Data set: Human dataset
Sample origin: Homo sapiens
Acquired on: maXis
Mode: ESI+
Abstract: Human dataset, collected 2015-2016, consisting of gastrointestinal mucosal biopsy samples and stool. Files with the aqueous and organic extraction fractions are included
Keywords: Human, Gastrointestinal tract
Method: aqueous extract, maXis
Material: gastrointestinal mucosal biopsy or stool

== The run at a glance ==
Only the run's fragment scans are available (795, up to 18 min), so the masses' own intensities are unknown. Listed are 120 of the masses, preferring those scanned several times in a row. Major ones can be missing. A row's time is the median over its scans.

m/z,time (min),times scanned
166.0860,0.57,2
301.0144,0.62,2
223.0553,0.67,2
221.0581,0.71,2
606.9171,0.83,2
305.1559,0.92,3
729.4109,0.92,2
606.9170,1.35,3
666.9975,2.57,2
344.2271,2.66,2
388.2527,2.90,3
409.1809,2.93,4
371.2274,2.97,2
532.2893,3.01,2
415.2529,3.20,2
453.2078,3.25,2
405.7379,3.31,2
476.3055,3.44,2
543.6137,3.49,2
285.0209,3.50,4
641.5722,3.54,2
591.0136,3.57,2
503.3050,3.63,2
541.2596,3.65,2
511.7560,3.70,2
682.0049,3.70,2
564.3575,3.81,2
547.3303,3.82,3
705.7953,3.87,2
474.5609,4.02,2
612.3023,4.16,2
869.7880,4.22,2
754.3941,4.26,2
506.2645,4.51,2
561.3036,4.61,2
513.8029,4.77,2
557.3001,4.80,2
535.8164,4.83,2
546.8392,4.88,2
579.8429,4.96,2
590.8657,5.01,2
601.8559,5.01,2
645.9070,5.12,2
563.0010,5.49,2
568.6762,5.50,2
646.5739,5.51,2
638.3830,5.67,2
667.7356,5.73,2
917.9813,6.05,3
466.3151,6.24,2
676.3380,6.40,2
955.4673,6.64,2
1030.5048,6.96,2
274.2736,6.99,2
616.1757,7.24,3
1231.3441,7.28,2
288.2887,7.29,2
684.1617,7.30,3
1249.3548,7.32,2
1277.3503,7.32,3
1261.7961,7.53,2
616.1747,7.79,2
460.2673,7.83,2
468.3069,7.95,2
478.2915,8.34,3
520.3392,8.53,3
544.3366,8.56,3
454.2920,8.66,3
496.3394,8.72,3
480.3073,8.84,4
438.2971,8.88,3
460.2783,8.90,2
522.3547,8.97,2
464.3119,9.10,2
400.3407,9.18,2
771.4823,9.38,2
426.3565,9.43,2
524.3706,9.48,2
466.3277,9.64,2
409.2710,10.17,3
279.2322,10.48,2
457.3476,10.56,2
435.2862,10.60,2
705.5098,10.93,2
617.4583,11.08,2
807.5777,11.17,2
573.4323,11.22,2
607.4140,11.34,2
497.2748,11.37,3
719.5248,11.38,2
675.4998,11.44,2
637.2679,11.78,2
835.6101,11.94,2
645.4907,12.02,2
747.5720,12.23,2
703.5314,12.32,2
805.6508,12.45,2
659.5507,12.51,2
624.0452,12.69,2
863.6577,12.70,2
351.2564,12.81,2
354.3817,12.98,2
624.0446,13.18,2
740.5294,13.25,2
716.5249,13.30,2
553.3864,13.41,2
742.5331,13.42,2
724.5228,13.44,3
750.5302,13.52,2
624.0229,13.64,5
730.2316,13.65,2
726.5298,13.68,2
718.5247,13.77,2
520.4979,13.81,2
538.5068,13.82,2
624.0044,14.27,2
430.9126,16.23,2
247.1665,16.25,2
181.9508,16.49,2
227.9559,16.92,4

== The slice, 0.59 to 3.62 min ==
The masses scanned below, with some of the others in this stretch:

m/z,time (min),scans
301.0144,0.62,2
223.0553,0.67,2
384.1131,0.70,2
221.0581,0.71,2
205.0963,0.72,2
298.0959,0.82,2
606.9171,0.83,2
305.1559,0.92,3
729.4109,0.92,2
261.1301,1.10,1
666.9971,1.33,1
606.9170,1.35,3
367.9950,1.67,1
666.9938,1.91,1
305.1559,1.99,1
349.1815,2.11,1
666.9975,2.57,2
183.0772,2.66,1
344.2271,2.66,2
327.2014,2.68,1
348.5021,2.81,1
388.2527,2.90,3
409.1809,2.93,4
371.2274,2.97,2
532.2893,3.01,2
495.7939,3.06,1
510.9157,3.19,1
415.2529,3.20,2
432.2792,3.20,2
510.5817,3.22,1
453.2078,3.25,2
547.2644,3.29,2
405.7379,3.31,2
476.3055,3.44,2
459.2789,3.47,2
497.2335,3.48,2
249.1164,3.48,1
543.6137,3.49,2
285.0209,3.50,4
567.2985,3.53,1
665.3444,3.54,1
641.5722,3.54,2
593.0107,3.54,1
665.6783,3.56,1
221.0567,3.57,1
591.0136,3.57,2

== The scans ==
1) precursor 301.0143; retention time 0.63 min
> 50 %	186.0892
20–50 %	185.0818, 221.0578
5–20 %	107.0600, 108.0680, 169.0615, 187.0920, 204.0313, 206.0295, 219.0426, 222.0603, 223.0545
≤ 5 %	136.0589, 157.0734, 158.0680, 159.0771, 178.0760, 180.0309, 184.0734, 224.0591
Formula candidates: C10H10ClN4O3S+ 0.09. Neutral losses: SO3 to 221.0578.

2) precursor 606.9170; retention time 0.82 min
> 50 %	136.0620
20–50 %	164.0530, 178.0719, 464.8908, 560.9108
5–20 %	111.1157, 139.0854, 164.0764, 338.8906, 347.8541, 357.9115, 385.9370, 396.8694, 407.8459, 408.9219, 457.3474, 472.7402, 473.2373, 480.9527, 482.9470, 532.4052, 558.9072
Neutral losses: CH2O2 to 560.9108. Low-mass fragments fit 111.1157 C8H15+.

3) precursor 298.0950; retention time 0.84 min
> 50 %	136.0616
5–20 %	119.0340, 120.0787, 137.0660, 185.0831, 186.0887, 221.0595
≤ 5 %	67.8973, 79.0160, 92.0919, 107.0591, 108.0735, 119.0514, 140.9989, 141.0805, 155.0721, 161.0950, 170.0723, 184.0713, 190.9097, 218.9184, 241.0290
Best ion formula, uncertain: C11H16N5O3S+.
Peak assignments: 185.0831 C10H9N4+; 136.0616 C5H6N5+ (C6H10O3S lost); 119.0514 C5H11OS+ (C6H5N5O2 lost); 119.0340 C5H3N4+ (C6H13NO3S lost)

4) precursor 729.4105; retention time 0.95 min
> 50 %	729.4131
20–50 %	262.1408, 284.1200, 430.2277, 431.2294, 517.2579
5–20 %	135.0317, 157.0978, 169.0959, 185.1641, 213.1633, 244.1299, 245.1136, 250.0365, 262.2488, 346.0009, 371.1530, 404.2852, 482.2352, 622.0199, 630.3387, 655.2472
Ion C32H57N8O11+, likely [M+H]+ of C32H56N8O11; structure open. This scan alone may not settle the call.
Peak assignments: 729.4131 precursor; 630.3387 C27H48N7O10+ (C5H9NO lost); 404.2852 C18H38N5O5+; 346.0009 C7H4N7O10+; 284.1200 C7H18N5O7+; 262.2488 C13H32N3O2+; 213.1633 C16H21+; 185.1641 C10H21N2O+; 169.0959 C8H13N2O2+; 157.0978 C7H13N2O2+
Possible structures for C32H56N8O11 [M+H]+ (probability): CC(C)CC(NC(=O)C(N)C(C)C)C(=O)NC(CO)C(=O)N1CCCC1C(=O)NC(C)C(=O)NC(CC(=O)O)C(=O)NC(CCCCN)C(=O)O (26%); other (74%)

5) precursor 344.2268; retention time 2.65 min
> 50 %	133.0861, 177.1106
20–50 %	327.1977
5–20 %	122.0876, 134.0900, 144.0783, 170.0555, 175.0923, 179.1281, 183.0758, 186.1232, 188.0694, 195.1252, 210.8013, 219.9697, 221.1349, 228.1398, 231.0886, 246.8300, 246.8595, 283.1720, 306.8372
[M+NH4]+ of C14H30O8; best candidate, uncertain: heptaethylene glycol, OCCOCCOCCOCCOCCOCCOCCO.
Peak assignments: 327.1977 C14H31O8+ (NH3 lost); 283.1720 C12H27O7+ (C2H7NO lost); 179.1281 C8H19O4+ (C6H15NO4 lost); 177.1106 C8H17O4+; 133.0861 C6H13O3+
Possible structures for C14H30O8 [M+NH4]+ (probability): heptaethylene glycol, OCCOCCOCCOCCOCCOCCOCCO (58%); other (42%)

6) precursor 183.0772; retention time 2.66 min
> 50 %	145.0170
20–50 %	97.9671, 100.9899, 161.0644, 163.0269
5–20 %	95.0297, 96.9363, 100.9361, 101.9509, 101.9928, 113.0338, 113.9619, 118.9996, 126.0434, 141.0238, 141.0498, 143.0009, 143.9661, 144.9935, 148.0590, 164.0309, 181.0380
Best ion formula, uncertain: C6H16O4P+. This spectrum alone may not be enough to confirm it. Much of the strong signal is not assigned to this ion.

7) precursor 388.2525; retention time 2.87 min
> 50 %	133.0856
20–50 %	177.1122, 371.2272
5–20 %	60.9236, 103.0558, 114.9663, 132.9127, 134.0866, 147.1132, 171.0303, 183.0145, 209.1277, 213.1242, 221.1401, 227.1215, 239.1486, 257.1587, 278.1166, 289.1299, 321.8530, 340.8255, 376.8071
Likely Octaethylene glycol, OCCOCCOCCOCCOCCOCCOCCOCCO (C16H34O9, [M+NH4]+).
Peak assignments: 371.2272 C16H35O9+ (NH3 lost); 239.1486 C10H23O6+ (*OCCOCCOCCOCCOCCO); 183.0145 C4H7O8+; 177.1122 C8H17O4+ (*CCOCCOCCOCCO); 133.0856 C6H13O3+ (*CCOCCOCCO)
Possible structures for C16H34O9 [M+NH4]+ (probability): Octaethylene glycol, OCCOCCOCCOCCOCCOCCOCCOCCO (81%); other (19%)

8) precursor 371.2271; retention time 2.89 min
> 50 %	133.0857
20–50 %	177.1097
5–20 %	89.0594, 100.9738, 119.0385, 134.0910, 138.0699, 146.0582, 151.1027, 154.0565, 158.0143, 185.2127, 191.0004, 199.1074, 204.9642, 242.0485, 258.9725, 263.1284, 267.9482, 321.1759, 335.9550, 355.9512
Appears at about the same time as scan 7, and the two masses fit one molecule, C16H34O9, as [M+NH4]+ there and [M+H]+ here. The ion is then C16H35O9+.
Peak assignments: 133.0857 C6H13O3+; 89.0594 C4H9O2+

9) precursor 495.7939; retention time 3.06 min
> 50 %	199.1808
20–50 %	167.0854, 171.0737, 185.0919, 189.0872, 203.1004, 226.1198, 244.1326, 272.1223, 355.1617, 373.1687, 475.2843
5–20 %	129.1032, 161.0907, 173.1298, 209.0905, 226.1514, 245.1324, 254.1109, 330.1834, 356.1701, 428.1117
Low-mass fragments fit 161.0907 C6H13N2O3+, 129.1032 C6H13N2O+.

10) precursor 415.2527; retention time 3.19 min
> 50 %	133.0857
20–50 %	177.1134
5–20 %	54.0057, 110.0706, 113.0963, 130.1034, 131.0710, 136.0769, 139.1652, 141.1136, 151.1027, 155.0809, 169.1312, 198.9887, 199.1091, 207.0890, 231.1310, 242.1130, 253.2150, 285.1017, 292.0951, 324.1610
Ion formula C18H39O10+; adduct and structure open. This scan alone may not settle the call.

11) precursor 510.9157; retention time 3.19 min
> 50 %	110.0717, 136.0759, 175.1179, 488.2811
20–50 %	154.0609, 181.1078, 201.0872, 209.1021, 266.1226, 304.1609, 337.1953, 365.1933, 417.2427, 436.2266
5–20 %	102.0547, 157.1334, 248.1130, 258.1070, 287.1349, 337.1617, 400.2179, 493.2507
Low-mass fragments fit 102.0547 C4H8NO2+.

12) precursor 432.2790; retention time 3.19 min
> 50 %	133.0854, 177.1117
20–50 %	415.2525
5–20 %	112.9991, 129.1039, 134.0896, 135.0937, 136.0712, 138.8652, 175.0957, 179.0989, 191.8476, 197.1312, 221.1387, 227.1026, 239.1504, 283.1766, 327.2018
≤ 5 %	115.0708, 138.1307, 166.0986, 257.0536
Best ion formula, uncertain: C18H42NO10+. This scan alone may not settle the call.
Peak assignments: 415.2525 C18H39O10+ (NH3 lost); 327.2018 C14H31O8+ (C4H11NO2 lost); 221.1387 C10H21O5+; 197.1312 C15H17+; 177.1117 C8H17O4+; 175.0957 C8H15O4+; 133.0854 C6H13O3+

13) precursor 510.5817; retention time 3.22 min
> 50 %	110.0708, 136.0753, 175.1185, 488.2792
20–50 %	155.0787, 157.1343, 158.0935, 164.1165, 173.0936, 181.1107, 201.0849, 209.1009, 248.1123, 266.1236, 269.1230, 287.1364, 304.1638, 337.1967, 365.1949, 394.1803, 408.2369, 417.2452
Low-mass fragments fit 157.1343 C8H17N2O+.

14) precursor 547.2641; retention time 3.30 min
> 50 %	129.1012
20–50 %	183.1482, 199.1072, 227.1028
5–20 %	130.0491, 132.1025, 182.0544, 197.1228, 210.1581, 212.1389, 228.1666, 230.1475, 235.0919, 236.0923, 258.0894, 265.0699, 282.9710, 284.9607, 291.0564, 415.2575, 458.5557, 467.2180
Low-mass fragments fit 132.1025 C6H14NO2+.

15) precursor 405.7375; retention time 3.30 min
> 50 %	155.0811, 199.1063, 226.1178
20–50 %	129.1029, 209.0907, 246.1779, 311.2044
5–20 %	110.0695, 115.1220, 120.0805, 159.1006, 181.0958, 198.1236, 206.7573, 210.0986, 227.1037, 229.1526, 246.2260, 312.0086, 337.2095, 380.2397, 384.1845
Low-mass fragments fit 129.1029 C6H13N2O+, 120.0805 C8H10N+, 115.1220 C6H15N2+.

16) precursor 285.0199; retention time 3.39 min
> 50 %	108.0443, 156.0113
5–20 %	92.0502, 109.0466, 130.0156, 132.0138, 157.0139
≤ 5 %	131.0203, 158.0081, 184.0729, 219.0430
Tentative: Sulfachloropyridazine (C10H9ClN4O2S, [M+H]+), Nc1ccc(S(=O)(=O)Nc2ccc(Cl)nn2)cc1, or a close isomer. The spectrum does not separate it from Sulfaclozine (Nc1ccc(S(=O)(=O)Nc2cncc(Cl)n2)cc1).
Peak assignments: 219.0430 C10H8ClN4+ (H2O2S lost); 156.0113 C6H6NO2S+ (C4H4ClN3 lost); 130.0156 C4H5ClN3+ (C6H5NO2S lost); 108.0443 C6H6NO+ (C4H4ClN3OS lost); 92.0502 C6H6N+ (C4H4ClN3O2S lost)

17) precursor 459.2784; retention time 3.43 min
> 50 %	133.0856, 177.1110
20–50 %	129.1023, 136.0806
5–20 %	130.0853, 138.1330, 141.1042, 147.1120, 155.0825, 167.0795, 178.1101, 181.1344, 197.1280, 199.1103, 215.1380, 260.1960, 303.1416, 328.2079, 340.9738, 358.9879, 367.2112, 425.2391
No confident match or formula.

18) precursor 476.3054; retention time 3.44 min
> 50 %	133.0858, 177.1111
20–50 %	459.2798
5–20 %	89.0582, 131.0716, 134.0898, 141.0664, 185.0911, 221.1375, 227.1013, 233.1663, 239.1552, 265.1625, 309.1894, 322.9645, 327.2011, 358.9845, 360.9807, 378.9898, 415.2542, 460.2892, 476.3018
Likely decaethylene glycol, OCCOCCOCCOCCOCCOCCOCCOCCOCCOCCO (C20H42O11, [M+NH4]+).
Peak assignments: 476.3018 precursor; 459.2798 C20H43O11+ (NH3 lost); 415.2542 C18H39O10+ (*OCCOCCOCCOCCOCCOCCOCCOCCOCCO); 327.2011 C14H31O8+ (*OCCOCCOCCOCCOCCOCCOCCO); 221.1375 C10H21O5+ (*CCOCCOCCOCCOCCO); 177.1111 C8H17O4+ (*CCOCCOCCOCCO); 133.0858 C6H13O3+ (*CCOCCOCCO); 89.0582 C4H9O2+ (*CCOCCO)
Possible structures for C20H42O11 [M+NH4]+ (probability): decaethylene glycol, OCCOCCOCCOCCOCCOCCOCCOCCOCCOCCO (85%); other (15%)

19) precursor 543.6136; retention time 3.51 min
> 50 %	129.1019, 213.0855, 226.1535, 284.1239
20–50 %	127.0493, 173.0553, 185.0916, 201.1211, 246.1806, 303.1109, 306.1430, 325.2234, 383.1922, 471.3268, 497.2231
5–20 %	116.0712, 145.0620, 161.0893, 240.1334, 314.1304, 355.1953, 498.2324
Low-mass fragments fit 116.0712 C5H10NO2+.

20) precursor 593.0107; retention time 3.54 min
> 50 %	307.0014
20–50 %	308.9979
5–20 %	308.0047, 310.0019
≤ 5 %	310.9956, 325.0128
Best ion formula, uncertain: C20H18Cl2N8NaO4S2+. The selected precursor is its M+2 isotope peak.

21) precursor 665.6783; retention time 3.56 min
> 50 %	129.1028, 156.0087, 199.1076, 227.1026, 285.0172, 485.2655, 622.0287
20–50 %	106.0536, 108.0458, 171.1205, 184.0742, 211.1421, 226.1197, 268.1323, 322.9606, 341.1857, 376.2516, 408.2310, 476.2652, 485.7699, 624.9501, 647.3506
Low-mass fragments fit 129.1028 C6H13N2O+.

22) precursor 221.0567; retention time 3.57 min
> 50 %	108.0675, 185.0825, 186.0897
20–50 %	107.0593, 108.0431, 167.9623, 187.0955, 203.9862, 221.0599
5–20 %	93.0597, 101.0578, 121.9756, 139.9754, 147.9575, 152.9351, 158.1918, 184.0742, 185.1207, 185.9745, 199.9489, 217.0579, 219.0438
Ion C10H10ClN4+, likely [M+H]+ of C10H9ClN4; structure open. This scan alone may not settle the call.
Peak assignments: 221.0599 precursor; 185.0825 C10H9N4+ (HCl lost); 107.0593 C6H7N2+ (C4H3ClN2 lost)

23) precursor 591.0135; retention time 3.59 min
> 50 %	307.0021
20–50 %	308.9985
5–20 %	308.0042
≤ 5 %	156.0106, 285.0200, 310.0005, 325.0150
Elutes with scan 16, and together they fit one molecule, C10H9ClN4O2S, as [M+H]+ there and [2M+Na]+ here. So this ion is probably C20H18Cl2N8NaO4S2+.

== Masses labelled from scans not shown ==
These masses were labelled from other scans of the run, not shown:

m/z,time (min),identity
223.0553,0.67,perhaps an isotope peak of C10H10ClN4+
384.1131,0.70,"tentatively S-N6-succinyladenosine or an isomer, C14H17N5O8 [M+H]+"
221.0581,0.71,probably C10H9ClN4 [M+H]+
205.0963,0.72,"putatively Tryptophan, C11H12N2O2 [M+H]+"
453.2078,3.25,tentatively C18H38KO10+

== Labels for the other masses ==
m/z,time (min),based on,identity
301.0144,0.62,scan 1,no label
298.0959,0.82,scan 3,tentatively C11H16N5O3S+
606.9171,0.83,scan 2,no label
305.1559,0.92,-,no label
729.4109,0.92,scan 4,probably C32H56N8O11 [M+H]+
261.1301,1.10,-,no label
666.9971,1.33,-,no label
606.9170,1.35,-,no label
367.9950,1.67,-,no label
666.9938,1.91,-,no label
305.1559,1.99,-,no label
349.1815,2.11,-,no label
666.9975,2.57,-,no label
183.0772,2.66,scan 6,tentatively C6H16O4P+ (the spectrum may be mixed)
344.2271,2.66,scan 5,"tentatively heptaethylene glycol, C14H30O8 [M+NH4]+, usually a lab contaminant"
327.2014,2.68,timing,"probably [M+H]+ of the molecule that gives 344.2271 (tentatively heptaethylene glycol), usually a lab contaminant"
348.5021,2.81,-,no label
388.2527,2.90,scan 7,"likely Octaethylene glycol, C16H34O9 [M+NH4]+, usually a lab contaminant"
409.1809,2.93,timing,"probably [M+K]+ of the molecule that gives 388.2527 (likely Octaethylene glycol), usually a lab contaminant"
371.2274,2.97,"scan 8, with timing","probably [M+H]+ of the molecule that gives 388.2527 (likely Octaethylene glycol), usually a lab contaminant"
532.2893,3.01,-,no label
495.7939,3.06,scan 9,no label
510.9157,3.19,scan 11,no label
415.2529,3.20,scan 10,"probably C18H39O10+, in a PEG-type series, so probably a contaminant"
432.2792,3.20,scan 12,"tentatively C18H42NO10+, in a PEG-type series, so probably a contaminant"
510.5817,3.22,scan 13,no label
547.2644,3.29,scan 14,no label
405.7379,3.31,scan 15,no label
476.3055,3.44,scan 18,"likely decaethylene glycol, C20H42O11 [M+NH4]+, usually a lab contaminant"
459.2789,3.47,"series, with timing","probably [M+H]+ of the molecule that gives 476.3055 (likely decaethylene glycol), usually a lab contaminant"
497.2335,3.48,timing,"probably [M+K]+ of the molecule that gives 476.3055 (likely decaethylene glycol), usually a lab contaminant"
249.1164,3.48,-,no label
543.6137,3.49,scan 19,no label
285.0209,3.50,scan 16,"tentatively Sulfachloropyridazine or an isomer, C10H9ClN4O2S [M+H]+, often an added standard"
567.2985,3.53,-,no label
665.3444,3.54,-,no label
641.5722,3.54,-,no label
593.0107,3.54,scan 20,perhaps an isotope peak of C20H18Cl2N8NaO4S2+
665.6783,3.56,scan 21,no label
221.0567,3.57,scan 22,probably C10H9ClN4 [M+H]+
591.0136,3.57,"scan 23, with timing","probably [2M+Na]+ of the molecule that gives 285.0209 (tentatively Sulfachloropyridazine or an isomer), often an added standard"

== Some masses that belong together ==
- At 2.66 min, 2 masses probably come from one molecule, tentatively heptaethylene glycol (C14H30O8), usually a lab contaminant: 344.2271 [M+NH4]+ and 327.2014 [M+H]+.
- At 2.90 min, 3 masses probably come from one molecule, likely Octaethylene glycol (C16H34O9), usually a lab contaminant: 388.2527 [M+NH4]+, 371.2274 [M+H]+ and 409.1809 [M+K]+.
- At 3.44 min, 3 masses probably come from one molecule, likely decaethylene glycol (C20H42O11), usually a lab contaminant: 476.3055 [M+NH4]+, 459.2789 [M+H]+ and 497.2335 [M+K]+.
- At 3.50 min, 2 masses probably come from one molecule, tentatively Sulfachloropyridazine or an isomer (C10H9ClN4O2S), often an added standard: 285.0209 [M+H]+ and 591.0136 [2M+Na]+.